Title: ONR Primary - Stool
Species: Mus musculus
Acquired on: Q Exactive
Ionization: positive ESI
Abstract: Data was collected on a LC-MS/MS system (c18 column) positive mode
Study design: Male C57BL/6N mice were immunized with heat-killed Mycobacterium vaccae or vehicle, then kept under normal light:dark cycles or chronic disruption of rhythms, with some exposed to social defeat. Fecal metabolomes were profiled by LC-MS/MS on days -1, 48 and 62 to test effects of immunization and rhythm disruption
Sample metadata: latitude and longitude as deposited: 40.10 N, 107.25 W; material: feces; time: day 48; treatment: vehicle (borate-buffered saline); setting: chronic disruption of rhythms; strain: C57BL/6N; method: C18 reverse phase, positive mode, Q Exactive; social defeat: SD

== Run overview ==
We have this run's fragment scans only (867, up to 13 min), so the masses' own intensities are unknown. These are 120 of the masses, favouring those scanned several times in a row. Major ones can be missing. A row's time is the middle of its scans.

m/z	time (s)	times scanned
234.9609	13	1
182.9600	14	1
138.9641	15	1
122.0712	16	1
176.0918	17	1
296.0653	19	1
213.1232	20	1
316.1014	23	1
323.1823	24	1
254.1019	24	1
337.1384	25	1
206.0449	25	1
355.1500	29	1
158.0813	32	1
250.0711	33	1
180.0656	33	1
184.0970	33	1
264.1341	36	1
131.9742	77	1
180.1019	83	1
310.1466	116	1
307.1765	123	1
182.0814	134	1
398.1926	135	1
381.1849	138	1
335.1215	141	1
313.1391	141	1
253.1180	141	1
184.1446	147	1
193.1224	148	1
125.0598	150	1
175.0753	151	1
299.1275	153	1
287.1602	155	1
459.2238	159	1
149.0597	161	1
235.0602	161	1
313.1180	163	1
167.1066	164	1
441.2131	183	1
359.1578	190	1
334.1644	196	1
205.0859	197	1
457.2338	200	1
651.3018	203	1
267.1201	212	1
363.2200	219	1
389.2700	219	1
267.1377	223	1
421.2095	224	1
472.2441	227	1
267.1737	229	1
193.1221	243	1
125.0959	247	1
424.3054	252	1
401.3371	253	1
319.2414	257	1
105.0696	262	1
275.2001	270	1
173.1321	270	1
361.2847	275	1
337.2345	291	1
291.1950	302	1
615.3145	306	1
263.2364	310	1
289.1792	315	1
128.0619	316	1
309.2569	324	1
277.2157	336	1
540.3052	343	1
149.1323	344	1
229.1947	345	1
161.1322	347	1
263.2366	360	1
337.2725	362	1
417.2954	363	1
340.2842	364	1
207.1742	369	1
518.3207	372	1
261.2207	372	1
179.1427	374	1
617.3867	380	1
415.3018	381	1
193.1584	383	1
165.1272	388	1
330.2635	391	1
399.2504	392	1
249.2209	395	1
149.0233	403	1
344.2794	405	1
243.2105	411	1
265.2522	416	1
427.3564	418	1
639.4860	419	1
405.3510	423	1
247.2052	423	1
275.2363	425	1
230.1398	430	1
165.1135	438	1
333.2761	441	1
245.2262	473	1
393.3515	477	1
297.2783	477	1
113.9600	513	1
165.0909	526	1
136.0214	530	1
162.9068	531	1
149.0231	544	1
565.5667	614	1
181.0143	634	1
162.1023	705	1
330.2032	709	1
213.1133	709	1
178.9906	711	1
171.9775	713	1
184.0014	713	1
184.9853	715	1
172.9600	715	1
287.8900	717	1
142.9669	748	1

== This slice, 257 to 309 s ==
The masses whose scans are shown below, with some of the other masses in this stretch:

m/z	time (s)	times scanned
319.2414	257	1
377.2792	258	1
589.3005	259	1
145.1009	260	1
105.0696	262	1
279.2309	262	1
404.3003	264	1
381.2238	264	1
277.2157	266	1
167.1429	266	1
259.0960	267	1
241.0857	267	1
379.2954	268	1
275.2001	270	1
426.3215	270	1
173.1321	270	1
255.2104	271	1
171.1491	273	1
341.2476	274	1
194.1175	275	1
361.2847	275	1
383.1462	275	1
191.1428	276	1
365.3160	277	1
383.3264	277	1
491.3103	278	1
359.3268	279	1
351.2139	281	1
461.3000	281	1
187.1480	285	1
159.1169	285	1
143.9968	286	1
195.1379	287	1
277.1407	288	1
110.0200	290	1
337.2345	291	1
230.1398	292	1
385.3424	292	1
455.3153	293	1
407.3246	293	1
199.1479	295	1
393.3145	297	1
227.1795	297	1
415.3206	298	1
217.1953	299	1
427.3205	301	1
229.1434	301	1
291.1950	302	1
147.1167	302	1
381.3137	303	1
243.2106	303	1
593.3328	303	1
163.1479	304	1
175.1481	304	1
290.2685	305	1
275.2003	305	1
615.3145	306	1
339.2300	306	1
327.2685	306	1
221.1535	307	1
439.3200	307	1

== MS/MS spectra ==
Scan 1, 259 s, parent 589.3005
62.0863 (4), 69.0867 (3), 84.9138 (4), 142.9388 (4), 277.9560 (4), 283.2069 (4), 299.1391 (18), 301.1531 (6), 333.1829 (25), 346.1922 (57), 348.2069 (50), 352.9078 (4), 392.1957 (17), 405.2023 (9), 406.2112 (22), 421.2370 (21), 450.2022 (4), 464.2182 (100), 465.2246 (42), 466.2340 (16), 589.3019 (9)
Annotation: Likely formula C33H40N4O6 ([M+H]+, ion C33H41N4O6+). (p = 0.83). Class: Tetrapyrroles and derivatives.
Peak formulas, by exact mass:
589.3019 = C33H41N4O6+ (precursor)
466.2340 = C26H32N3O5+
465.2246 = C26H31N3O5+•
464.2182 = C26H30N3O5+
406.2112 = C24H28N3O3+
405.2023 = C21H29N2O6+
392.1957 = C23H26N3O3+
348.2069 = C22H26N3O+
346.1922 = C22H24N3O+
333.1829 = C21H23N3O+•
299.1391 = C17H19N2O3+
Candidates for C33H40N4O6 [M+H]+, with the chance of each:
CC=C1C(=CC2=NC(=Cc3[nH]c(CC4NC(=O)C(CC)=C4C)c(C)c3CCC(=O)O)C(CCC(=O)O)=C2C)NC(=O)C1C (in silico) 10%
none of these 90%

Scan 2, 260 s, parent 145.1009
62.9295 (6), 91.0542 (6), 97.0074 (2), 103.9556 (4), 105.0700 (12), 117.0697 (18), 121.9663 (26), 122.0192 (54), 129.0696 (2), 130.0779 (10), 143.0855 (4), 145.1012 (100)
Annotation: The ion is C11H13+. A better scan would help confirm this.

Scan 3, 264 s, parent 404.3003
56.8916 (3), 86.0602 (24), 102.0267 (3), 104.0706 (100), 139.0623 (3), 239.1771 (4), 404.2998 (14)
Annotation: A weak lead: CAR 14:0;O2, C21H41NO6, [M+H]+. A better scan would help confirm this. (p = 0.50).
Peak formulas, by exact mass:
404.2998 = C21H42NO6+ (precursor)
104.0706 = C4H10NO2+
86.0602 = C4H8NO+

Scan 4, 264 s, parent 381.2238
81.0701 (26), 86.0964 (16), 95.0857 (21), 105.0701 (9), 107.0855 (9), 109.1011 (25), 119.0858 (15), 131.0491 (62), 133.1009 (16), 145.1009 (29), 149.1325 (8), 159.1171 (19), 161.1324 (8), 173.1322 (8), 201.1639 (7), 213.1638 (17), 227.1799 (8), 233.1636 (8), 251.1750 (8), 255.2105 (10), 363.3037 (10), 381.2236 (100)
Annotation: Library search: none. Formula: undetermined. Low-mass fragments fit 173.1322 C13H17+, 161.1324 C12H17+, 159.1171 C12H15+, 149.1325 C11H17+, 145.1009 C11H13+, 133.1009 C10H13+, 119.0858 C9H11+, 109.1011 C8H13+, 107.0855 C8H11+, 105.0701 C8H9+, 95.0857 C7H11+, 86.0964 C5H12N+, 81.0701 C6H9+. Often a marker: 86.0964 (leucine or isoleucine immonium); isomers are possible.

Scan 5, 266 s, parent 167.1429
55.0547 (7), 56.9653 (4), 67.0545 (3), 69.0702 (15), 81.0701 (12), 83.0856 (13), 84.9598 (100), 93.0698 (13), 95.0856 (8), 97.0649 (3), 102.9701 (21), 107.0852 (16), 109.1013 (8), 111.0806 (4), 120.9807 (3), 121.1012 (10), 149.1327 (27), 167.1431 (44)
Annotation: The ion is C11H19O+.

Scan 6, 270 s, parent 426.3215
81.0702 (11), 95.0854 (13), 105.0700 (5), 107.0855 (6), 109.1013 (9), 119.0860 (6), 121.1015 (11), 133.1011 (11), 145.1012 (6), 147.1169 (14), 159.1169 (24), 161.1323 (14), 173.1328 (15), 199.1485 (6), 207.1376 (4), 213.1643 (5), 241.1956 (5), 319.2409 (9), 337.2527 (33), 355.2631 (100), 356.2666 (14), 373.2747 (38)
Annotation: [M+NH4]+ of C24H40O5, probably Muricholic acid, CC(CCC(=O)O)C1CCC2C3C(O)C(O)C4CC(O)CCC4(C)C3CCC12C. (p = 0.72). Class: Steroids and steroid derivatives.
Peak formulas, by exact mass:
373.2747 = C24H37O3+
355.2631 = C24H35O2+
337.2527 = C24H33O+
213.1643 = C16H21+
207.1376 = C13H19O2+
199.1485 = C15H19+
173.1328 = C13H17+
161.1323 = C12H17+
159.1169 = C12H15+
147.1169 = C11H15+
145.1012 = C11H13+
133.1011 = C10H13+
121.1015 = C9H13+
119.0860 = C9H11+
109.1013 = C8H13+
107.0855 = C8H11+
105.0700 = C8H9+
95.0854 = C7H11+
81.0702 = C6H9+
Candidates for C24H40O5 [M+NH4]+, with the chance of each:
Muricholic acid, CC(CCC(=O)O)C1CCC2C3C(O)C(O)C4CC(O)CCC4(C)C3CCC12C 72%
CC(CCC(=O)O)C1CCC2C3C(O)CC4CC(O)CCC4(C)C3C(O)CC12C 5%
none of these 23%

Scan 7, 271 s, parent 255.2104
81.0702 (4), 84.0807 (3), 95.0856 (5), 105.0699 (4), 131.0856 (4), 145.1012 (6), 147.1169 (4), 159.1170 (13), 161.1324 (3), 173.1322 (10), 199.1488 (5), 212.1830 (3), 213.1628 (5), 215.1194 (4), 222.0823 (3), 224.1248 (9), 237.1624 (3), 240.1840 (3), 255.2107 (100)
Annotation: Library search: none. Formula: undetermined. Mass differences fit C3H6 to 213.1628, C4H8 to 199.1488. Low-mass fragments fit 173.1322 C13H17+, 161.1324 C12H17+, 159.1170 C12H15+, 147.1169 C11H15+, 145.1012 C11H13+, 131.0856 C10H11+, 105.0699 C8H9+, 95.0856 C7H11+, 81.0702 C6H9+.

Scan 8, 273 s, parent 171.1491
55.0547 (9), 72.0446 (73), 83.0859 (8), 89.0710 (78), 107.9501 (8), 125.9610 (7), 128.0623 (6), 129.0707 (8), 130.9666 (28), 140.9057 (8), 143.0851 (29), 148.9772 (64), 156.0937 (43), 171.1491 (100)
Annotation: [M+H]+ of C9H18N2O; best candidate, uncertain: 3-Cyclohexyl-1,1-dimethylurea, CN(C)C(=O)NC1CCCCC1.

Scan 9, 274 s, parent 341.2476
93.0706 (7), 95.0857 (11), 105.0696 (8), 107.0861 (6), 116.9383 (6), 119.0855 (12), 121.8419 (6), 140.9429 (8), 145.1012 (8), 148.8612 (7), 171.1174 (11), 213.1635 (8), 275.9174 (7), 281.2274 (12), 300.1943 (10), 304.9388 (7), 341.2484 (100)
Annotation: [M+H]+ of C23H32O2; best candidate, uncertain: C#CC1(OC(C)=O)CCC2C3CCC4CC=CCC4(C)C3CCC21C. (p = 0.59).
Peak formulas, by exact mass:
341.2484 = C23H33O2+ (precursor)
281.2274 = C21H29+
213.1635 = C16H21+
171.1174 = C13H15+
145.1012 = C11H13+
119.0855 = C9H11+
107.0861 = C8H11+
105.0696 = C8H9+
95.0857 = C7H11+
93.0706 = C7H9+
Candidates for C23H32O2 [M+H]+, with the chance of each:
C#CC1(OC(C)=O)CCC2C3CCC4CC=CCC4(C)C3CCC21C 59%
none of these 41%

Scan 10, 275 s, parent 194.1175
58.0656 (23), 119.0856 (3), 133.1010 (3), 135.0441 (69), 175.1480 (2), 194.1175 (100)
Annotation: [M]+ of C11H16NO2; best candidate, uncertain: (4-carboxyphenyl)methyl-trimethylazanium, C[N+](C)(C)Cc1ccc(C(=O)O)cc1. (p = 0.57).
Peak formulas, by exact mass:
194.1175 = C11H16NO2+ (precursor)
135.0441 = C8H7O2+
58.0656 = C3H8N+
Candidates for C11H16NO2 [M]+, with the chance of each:
(4-carboxyphenyl)methyl-trimethylazanium, C[N+](C)(C)Cc1ccc(C(=O)O)cc1 57%
(3-carboxyphenyl)methyl-trimethylazanium, C[N+](C)(C)Cc1cccc(C(=O)O)c1 6%
none of these 37%

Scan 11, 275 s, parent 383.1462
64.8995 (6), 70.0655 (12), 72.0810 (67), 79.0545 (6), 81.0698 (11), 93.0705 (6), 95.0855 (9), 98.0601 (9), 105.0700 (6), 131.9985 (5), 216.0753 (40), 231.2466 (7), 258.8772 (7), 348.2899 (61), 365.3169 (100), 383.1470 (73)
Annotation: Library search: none. Formula: undetermined. Low-mass fragments fit 105.0700 C8H9+, 98.0601 C5H8NO+, 95.0855 C7H11+, 93.0705 C7H9+, 81.0698 C6H9+, 79.0545 C6H7+, 72.0810 C4H10N+, 70.0655 C4H8N+.

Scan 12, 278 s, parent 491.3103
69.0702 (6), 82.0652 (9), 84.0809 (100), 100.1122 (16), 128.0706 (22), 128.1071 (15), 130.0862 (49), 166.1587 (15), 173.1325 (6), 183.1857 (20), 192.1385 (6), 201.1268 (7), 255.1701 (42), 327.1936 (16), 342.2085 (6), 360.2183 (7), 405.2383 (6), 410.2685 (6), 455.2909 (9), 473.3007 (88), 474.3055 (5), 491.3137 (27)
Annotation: Tentative composition C27H43N2O6+. (p = 0.77).
Peak formulas, by exact mass:
491.3137 = C27H43N2O6+ (precursor)
473.3007 = C27H41N2O5+
455.2909 = C27H39N2O4+
410.2685 = C26H36NO3+
405.2383 = C22H33N2O5+
360.2183 = C21H30NO4+
255.1701 = C13H23N2O3+
201.1268 = C14H17O+
192.1385 = C12H18NO+
183.1857 = C11H23N2+
173.1325 = C13H17+
166.1587 = C11H20N+
130.0862 = C6H12NO2+
128.1071 = C7H14NO+
128.0706 = C6H10NO2+
100.1122 = C6H14N+
84.0809 = C5H10N+
82.0652 = C5H8N+
69.0702 = C5H9+

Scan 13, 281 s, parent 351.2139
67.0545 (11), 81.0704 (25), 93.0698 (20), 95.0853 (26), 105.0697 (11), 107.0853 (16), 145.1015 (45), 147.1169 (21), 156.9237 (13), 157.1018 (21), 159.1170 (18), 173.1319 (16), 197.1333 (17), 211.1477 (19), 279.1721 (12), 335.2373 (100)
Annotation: Tentative composition C18H32NaO5+. A better scan would help confirm this. (p = 0.78).
Peak formulas, by exact mass:
211.1477 = C16H19+
197.1333 = C15H17+
173.1319 = C13H17+
159.1170 = C12H15+
157.1018 = C12H13+
147.1169 = C11H15+
145.1015 = C11H13+
107.0853 = C8H11+
105.0697 = C8H9+
95.0853 = C7H11+
93.0698 = C7H9+
81.0704 = C6H9+
67.0545 = C5H7+

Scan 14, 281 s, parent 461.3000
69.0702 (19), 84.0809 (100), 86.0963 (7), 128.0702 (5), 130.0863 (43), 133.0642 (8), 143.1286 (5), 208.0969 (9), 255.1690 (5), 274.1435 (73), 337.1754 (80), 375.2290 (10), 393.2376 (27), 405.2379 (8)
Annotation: Likely formula C26H40N2O5 ([M+H]+, ion C26H41N2O5+). (p = 0.88).
Peak formulas, by exact mass:
405.2379 = C22H33N2O5+
393.2376 = C21H33N2O5+
375.2290 = C21H31N2O4+
337.1754 = C17H25N2O5+
274.1435 = C16H20NO3+
208.0969 = C11H14NO3+
133.0642 = C9H9O+
130.0863 = C6H12NO2+
128.0702 = C6H10NO2+
86.0963 = C5H12N+
84.0809 = C5H10N+
69.0702 = C5H9+

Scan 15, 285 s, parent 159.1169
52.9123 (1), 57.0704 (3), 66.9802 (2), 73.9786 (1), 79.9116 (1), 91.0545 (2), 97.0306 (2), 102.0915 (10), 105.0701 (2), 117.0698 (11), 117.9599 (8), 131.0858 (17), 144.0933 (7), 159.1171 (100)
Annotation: Likely formula C12H16O ([M+H-H2O]+, ion C12H15+). A better scan would help confirm this. (p = 0.73).
Peak formulas, by exact mass:
159.1171 = C12H15+ (precursor)
144.0933 = C11H12+•
131.0858 = C10H11+
117.0698 = C9H9+
105.0701 = C8H9+
91.0545 = C7H7+
57.0704 = C4H9+
Candidates for C12H16O [M+H-H2O]+, with the chance of each:
1,6-dimethyl-3,4-dihydro-2H-naphthalen-1-ol, Cc1ccc2c(c1)CCCC2(C)O 8%
4,6-dimethyl-1,2,3,4-tetrahydronaphthalen-1-ol, Cc1ccc2c(c1)C(C)CCC2O 8%
2,2,4-trimethyl-1,3-dihydroinden-1-ol, Cc1cccc2c1CC(C)(C)C2O 4%
2,2,6-trimethyl-1,3-dihydroinden-1-ol, Cc1ccc2c(c1)C(O)C(C)(C)C2 3%
none of these 77%

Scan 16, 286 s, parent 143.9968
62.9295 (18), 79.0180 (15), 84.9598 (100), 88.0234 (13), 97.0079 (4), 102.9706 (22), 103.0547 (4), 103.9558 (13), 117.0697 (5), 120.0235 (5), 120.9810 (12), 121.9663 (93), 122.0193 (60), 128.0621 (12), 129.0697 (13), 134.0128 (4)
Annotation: Reads as inorganic or metal-containing ion. (p = 0.80)

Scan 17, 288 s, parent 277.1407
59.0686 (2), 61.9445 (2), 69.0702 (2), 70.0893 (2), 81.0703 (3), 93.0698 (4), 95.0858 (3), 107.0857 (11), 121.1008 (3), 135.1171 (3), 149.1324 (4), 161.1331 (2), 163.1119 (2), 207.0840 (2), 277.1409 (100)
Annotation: Likely formula C14H22O4 ([M+Na]+, ion C14H22NaO4+). A better scan would help confirm this. (p = 0.84).
Peak formulas, by exact mass:
277.1409 = C14H22NaO4+ (precursor)
163.1119 = C11H15O+
161.1331 = C12H17+
149.1324 = C11H17+
135.1171 = C10H15+
121.1008 = C9H13+
107.0857 = C8H11+
95.0858 = C7H11+
93.0698 = C7H9+
81.0703 = C6H9+
69.0702 = C5H9+

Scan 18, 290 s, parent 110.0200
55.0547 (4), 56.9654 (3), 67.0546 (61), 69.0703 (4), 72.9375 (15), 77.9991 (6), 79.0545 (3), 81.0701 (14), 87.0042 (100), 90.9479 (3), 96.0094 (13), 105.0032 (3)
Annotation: Reads as inorganic or metal-containing ion. A better scan would help confirm this. (p = 0.90)

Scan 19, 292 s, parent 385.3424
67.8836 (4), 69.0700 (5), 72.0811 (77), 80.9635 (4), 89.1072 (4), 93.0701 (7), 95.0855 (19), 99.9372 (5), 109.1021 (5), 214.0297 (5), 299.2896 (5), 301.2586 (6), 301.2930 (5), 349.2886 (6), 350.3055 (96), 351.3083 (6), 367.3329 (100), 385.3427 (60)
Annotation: Likely formula C22H44N2O3 ([M+H]+, ion C22H45N2O3+). (p = 0.94).
Peak formulas, by exact mass:
385.3427 = C22H45N2O3+ (precursor)
367.3329 = C22H43N2O2+
350.3055 = C22H40NO2+
109.1021 = C8H13+
95.0855 = C7H11+
93.0701 = C7H9+
89.1072 = C4H13N2+
72.0811 = C4H10N+
69.0700 = C5H9+

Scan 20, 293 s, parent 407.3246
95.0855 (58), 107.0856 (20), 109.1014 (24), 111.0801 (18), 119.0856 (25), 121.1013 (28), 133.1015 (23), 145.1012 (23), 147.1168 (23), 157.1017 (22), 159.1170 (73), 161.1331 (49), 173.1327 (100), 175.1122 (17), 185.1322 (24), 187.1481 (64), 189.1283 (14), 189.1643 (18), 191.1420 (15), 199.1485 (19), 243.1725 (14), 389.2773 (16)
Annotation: Appears at about the same time as scan 19, and together they fit one molecule, C22H44N2O3, as [M+H]+ there and [M+Na]+ here. From this scan alone: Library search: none. Candidate ion formulas, none certain: C24H43N2O3+ 0.26. Low-mass fragments fit 173.1327 C13H17+, 161.1331 C12H17+, 159.1170 C12H15+, 157.1017 C12H13+, 147.1168 C11H15+, 145.1012 C11H13+, 133.1015 C10H13+, 121.1013 C9H13+, 119.0856 C9H11+, 109.1014 C8H13+, 107.0856 C8H11+, 95.0855 C7H11+.

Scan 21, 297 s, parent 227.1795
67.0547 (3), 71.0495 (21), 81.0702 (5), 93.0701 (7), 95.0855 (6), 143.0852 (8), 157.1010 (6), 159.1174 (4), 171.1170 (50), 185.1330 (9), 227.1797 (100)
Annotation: The ion is C17H23+. (p = 0.99).
Peak formulas, by exact mass:
227.1797 = C17H23+ (precursor)
185.1330 = C14H17+
171.1170 = C13H15+
159.1174 = C12H15+
157.1010 = C12H13+
143.0852 = C11H11+
95.0855 = C7H11+
93.0701 = C7H9+
81.0702 = C6H9+
67.0547 = C5H7+
Candidates for C17H24O [M+H-H2O]+, with the chance of each:
heptadeca-1,9-dien-11,13-diyn-8-ol, C=CCCCCCC(O)C=CC#CC#CCCC 7%
Cc1ccc2c(c1)CCC(C)(O)CCC1(C)CC21 7%
none of these 86%

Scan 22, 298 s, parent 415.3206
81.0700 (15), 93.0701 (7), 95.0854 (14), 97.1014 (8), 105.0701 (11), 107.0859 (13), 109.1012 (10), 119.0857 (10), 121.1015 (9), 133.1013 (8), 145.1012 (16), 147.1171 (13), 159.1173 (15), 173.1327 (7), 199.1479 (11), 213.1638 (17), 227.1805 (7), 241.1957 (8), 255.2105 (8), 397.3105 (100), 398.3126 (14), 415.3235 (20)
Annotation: The ion is C27H43O3+. (p = 1.00). Class: Steroids and steroid derivatives.
Peak formulas, by exact mass:
415.3235 = C27H43O3+ (precursor)
397.3105 = C27H41O2+
255.2105 = C19H27+
241.1957 = C18H25+
213.1638 = C16H21+
199.1479 = C15H19+
173.1327 = C13H17+
159.1173 = C12H15+
147.1171 = C11H15+
145.1012 = C11H13+
133.1013 = C10H13+
121.1015 = C9H13+
119.0857 = C9H11+
109.1012 = C8H13+
107.0859 = C8H11+
105.0701 = C8H9+
97.1014 = C7H13+
95.0854 = C7H11+
93.0701 = C7H9+
81.0700 = C6H9+

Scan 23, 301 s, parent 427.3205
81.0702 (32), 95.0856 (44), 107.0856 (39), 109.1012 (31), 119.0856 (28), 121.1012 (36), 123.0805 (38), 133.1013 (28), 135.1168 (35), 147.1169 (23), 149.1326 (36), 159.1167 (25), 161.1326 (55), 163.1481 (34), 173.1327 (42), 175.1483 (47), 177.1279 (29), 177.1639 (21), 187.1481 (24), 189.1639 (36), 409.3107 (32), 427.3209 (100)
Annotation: Level 3: related to the [M+H-2H2O]+ ion of Obeticholic acid, CCC1C(O)C2C3CCC(C(C)CCC(=O)O)C3(C)CCC2C2(C)CCC(O)CC12, with +C2H2O (+42.0106 Da). 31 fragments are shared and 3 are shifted. Ion formula C28H43O3+. Suggests an acetyl group added. The link is tentative.
Peak formulas, by exact mass:
427.3209 = C28H43O3+ (precursor)
189.1639 = C14H21+
187.1481 = C14H19+
177.1639 = C13H21+
177.1279 = C12H17O+
175.1483 = C13H19+
173.1327 = C13H17+
163.1481 = C12H19+
161.1326 = C12H17+
159.1167 = C12H15+
149.1326 = C11H17+
147.1169 = C11H15+
135.1168 = C10H15+
133.1013 = C10H13+
123.0805 = C8H11O+
121.1012 = C9H13+
119.0856 = C9H11+
109.1012 = C8H13+
107.0856 = C8H11+
95.0856 = C7H11+
81.0702 = C6H9+

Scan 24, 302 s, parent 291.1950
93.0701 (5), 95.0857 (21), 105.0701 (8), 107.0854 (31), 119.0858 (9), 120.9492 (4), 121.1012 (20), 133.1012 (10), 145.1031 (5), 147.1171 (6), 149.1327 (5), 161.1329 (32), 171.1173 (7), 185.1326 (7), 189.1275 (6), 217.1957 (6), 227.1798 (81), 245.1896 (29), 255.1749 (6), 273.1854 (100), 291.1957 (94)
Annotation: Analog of Haageanolide (C=C1C(=O)OC2C=C(C)CCC=C(C)C(O)CC12); mass difference +42.0470, +C3H6. (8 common, 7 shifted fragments) So [M+H]+ of C18H26O3. The link is tentative.
Peak formulas, by exact mass:
291.1957 = C18H27O3+ (precursor)
273.1854 = C18H25O2+
255.1749 = C18H23O+
245.1896 = C17H25O+
227.1798 = C17H23+
217.1957 = C16H25+
189.1275 = C13H17O+
185.1326 = C14H17+
161.1329 = C12H17+
149.1327 = C11H17+
147.1171 = C11H15+
133.1012 = C10H13+
121.1012 = C9H13+
119.0858 = C9H11+
107.0854 = C8H11+
105.0701 = C8H9+
95.0857 = C7H11+
93.0701 = C7H9+

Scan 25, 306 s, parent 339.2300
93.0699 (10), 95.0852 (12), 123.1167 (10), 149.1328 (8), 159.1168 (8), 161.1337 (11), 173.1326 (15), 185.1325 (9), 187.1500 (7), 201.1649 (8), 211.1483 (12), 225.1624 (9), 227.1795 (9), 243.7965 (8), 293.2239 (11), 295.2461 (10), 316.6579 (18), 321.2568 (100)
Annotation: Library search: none. Formula: undetermined. Mass differences fit CH2O2 to 293.2239. Low-mass fragments fit 173.1326 C13H17+, 159.1168 C12H15+, 149.1328 C11H17+, 123.1167 C9H15+, 95.0852 C7H11+, 93.0699 C7H9+.

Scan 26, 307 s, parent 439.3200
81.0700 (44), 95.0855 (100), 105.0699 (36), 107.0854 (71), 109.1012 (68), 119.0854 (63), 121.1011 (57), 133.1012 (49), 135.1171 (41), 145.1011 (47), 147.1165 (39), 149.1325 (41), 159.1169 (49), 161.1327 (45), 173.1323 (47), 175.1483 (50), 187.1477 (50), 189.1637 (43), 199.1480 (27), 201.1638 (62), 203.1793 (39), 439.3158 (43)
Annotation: The ion is C29H43O3+. (p = 0.99).
Peak formulas, by exact mass:
439.3158 = C29H43O3+ (precursor)
203.1793 = C15H23+
201.1638 = C15H21+
199.1480 = C15H19+
189.1637 = C14H21+
187.1477 = C14H19+
175.1483 = C13H19+
173.1323 = C13H17+
161.1327 = C12H17+
159.1169 = C12H15+
149.1325 = C11H17+
147.1165 = C11H15+
145.1011 = C11H13+
135.1171 = C10H15+
133.1012 = C10H13+
121.1011 = C9H13+
119.0854 = C9H11+
109.1012 = C8H13+
107.0854 = C8H11+
105.0699 = C8H9+
95.0855 = C7H11+
81.0700 = C6H9+

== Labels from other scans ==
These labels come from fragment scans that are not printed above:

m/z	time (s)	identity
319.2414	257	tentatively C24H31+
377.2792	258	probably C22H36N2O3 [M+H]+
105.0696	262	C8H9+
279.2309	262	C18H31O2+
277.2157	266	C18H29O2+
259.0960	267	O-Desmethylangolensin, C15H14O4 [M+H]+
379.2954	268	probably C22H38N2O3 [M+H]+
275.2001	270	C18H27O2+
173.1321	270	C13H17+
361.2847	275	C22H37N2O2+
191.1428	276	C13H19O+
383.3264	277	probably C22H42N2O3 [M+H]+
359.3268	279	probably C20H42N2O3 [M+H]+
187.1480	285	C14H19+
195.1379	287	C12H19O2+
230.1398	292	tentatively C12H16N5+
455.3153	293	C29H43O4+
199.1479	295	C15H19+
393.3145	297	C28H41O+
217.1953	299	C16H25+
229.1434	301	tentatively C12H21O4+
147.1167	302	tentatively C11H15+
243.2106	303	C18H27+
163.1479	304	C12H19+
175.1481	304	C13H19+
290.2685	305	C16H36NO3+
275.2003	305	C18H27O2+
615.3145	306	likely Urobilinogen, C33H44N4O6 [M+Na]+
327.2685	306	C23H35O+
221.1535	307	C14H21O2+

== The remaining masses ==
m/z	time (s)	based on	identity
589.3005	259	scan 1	probably C33H40N4O6 [M+H]+
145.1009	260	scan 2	probably C11H13+
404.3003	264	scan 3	tentatively CAR 14:0;O2, C21H41NO6 [M+H]+
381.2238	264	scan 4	unassigned
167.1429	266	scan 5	probably C11H19O+
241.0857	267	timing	probably [M+H-H2O]+ of the molecule that gives 259.0960 (O-Desmethylangolensin)
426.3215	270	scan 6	likely Muricholic acid, C24H40O5 [M+NH4]+
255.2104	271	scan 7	unassigned
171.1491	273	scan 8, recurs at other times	tentatively 3-Cyclohexyl-1,1-dimethylurea, C9H18N2O [M+H]+ (perhaps background, or a peak's tail)
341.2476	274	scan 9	tentatively C#CC1(OC(C)=O)CCC2C3CCC4CC=CCC4(C)C3CCC21C, C23H32O2 [M+H]+
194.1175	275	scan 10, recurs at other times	tentatively (4-carboxyphenyl)methyl-trimethylazanium, C11H16NO2 [M]+, usually a lab contaminant (perhaps background, or a peak's tail)
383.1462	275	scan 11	unassigned
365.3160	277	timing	probably [M+H-H2O]+ of the molecule that gives 383.3264 (C22H42N2O3)
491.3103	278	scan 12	tentatively C27H43N2O6+
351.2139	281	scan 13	tentatively C18H32NaO5+
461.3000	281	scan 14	probably C26H40N2O5 [M+H]+
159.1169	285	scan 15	probably C12H16O [M+H-H2O]+
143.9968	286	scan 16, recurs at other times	probably an inorganic or metal-containing ion (perhaps background, or a peak's tail)
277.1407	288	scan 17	probably C14H22O4 [M+Na]+
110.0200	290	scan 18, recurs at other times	probably an inorganic or metal-containing ion (perhaps background, or a peak's tail)
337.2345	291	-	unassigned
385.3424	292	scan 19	probably C22H44N2O3 [M+H]+
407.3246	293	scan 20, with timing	probably [M+Na]+ of the molecule that gives 385.3424 (C22H44N2O3)
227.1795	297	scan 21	C17H23+
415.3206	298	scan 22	C27H43O3+
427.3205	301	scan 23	C28H43O3+
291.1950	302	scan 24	probably C18H26O3 [M+H]+
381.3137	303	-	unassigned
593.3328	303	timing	probably [M+H]+ of the molecule that gives 615.3145 (likely Urobilinogen)
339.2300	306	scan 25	unassigned
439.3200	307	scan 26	C29H43O3+

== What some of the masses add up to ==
- At 267 s, 2 masses probably come from one molecule, O-Desmethylangolensin (C15H14O4): 259.0960 [M+H]+ and 241.0857 [M+H-H2O]+.
- At 277 s, 2 masses probably come from one molecule, C22H42N2O3: 383.3264 [M+H]+ and 365.3160 [M+H-H2O]+.
- At 292 s, 2 masses probably come from one molecule, C22H44N2O3: 385.3424 [M+H]+ and 407.3246 [M+Na]+.
- At 306 s, 2 masses probably come from one molecule, likely Urobilinogen (C33H44N4O6): 615.3145 [M+Na]+ and 593.3328 [M+H]+.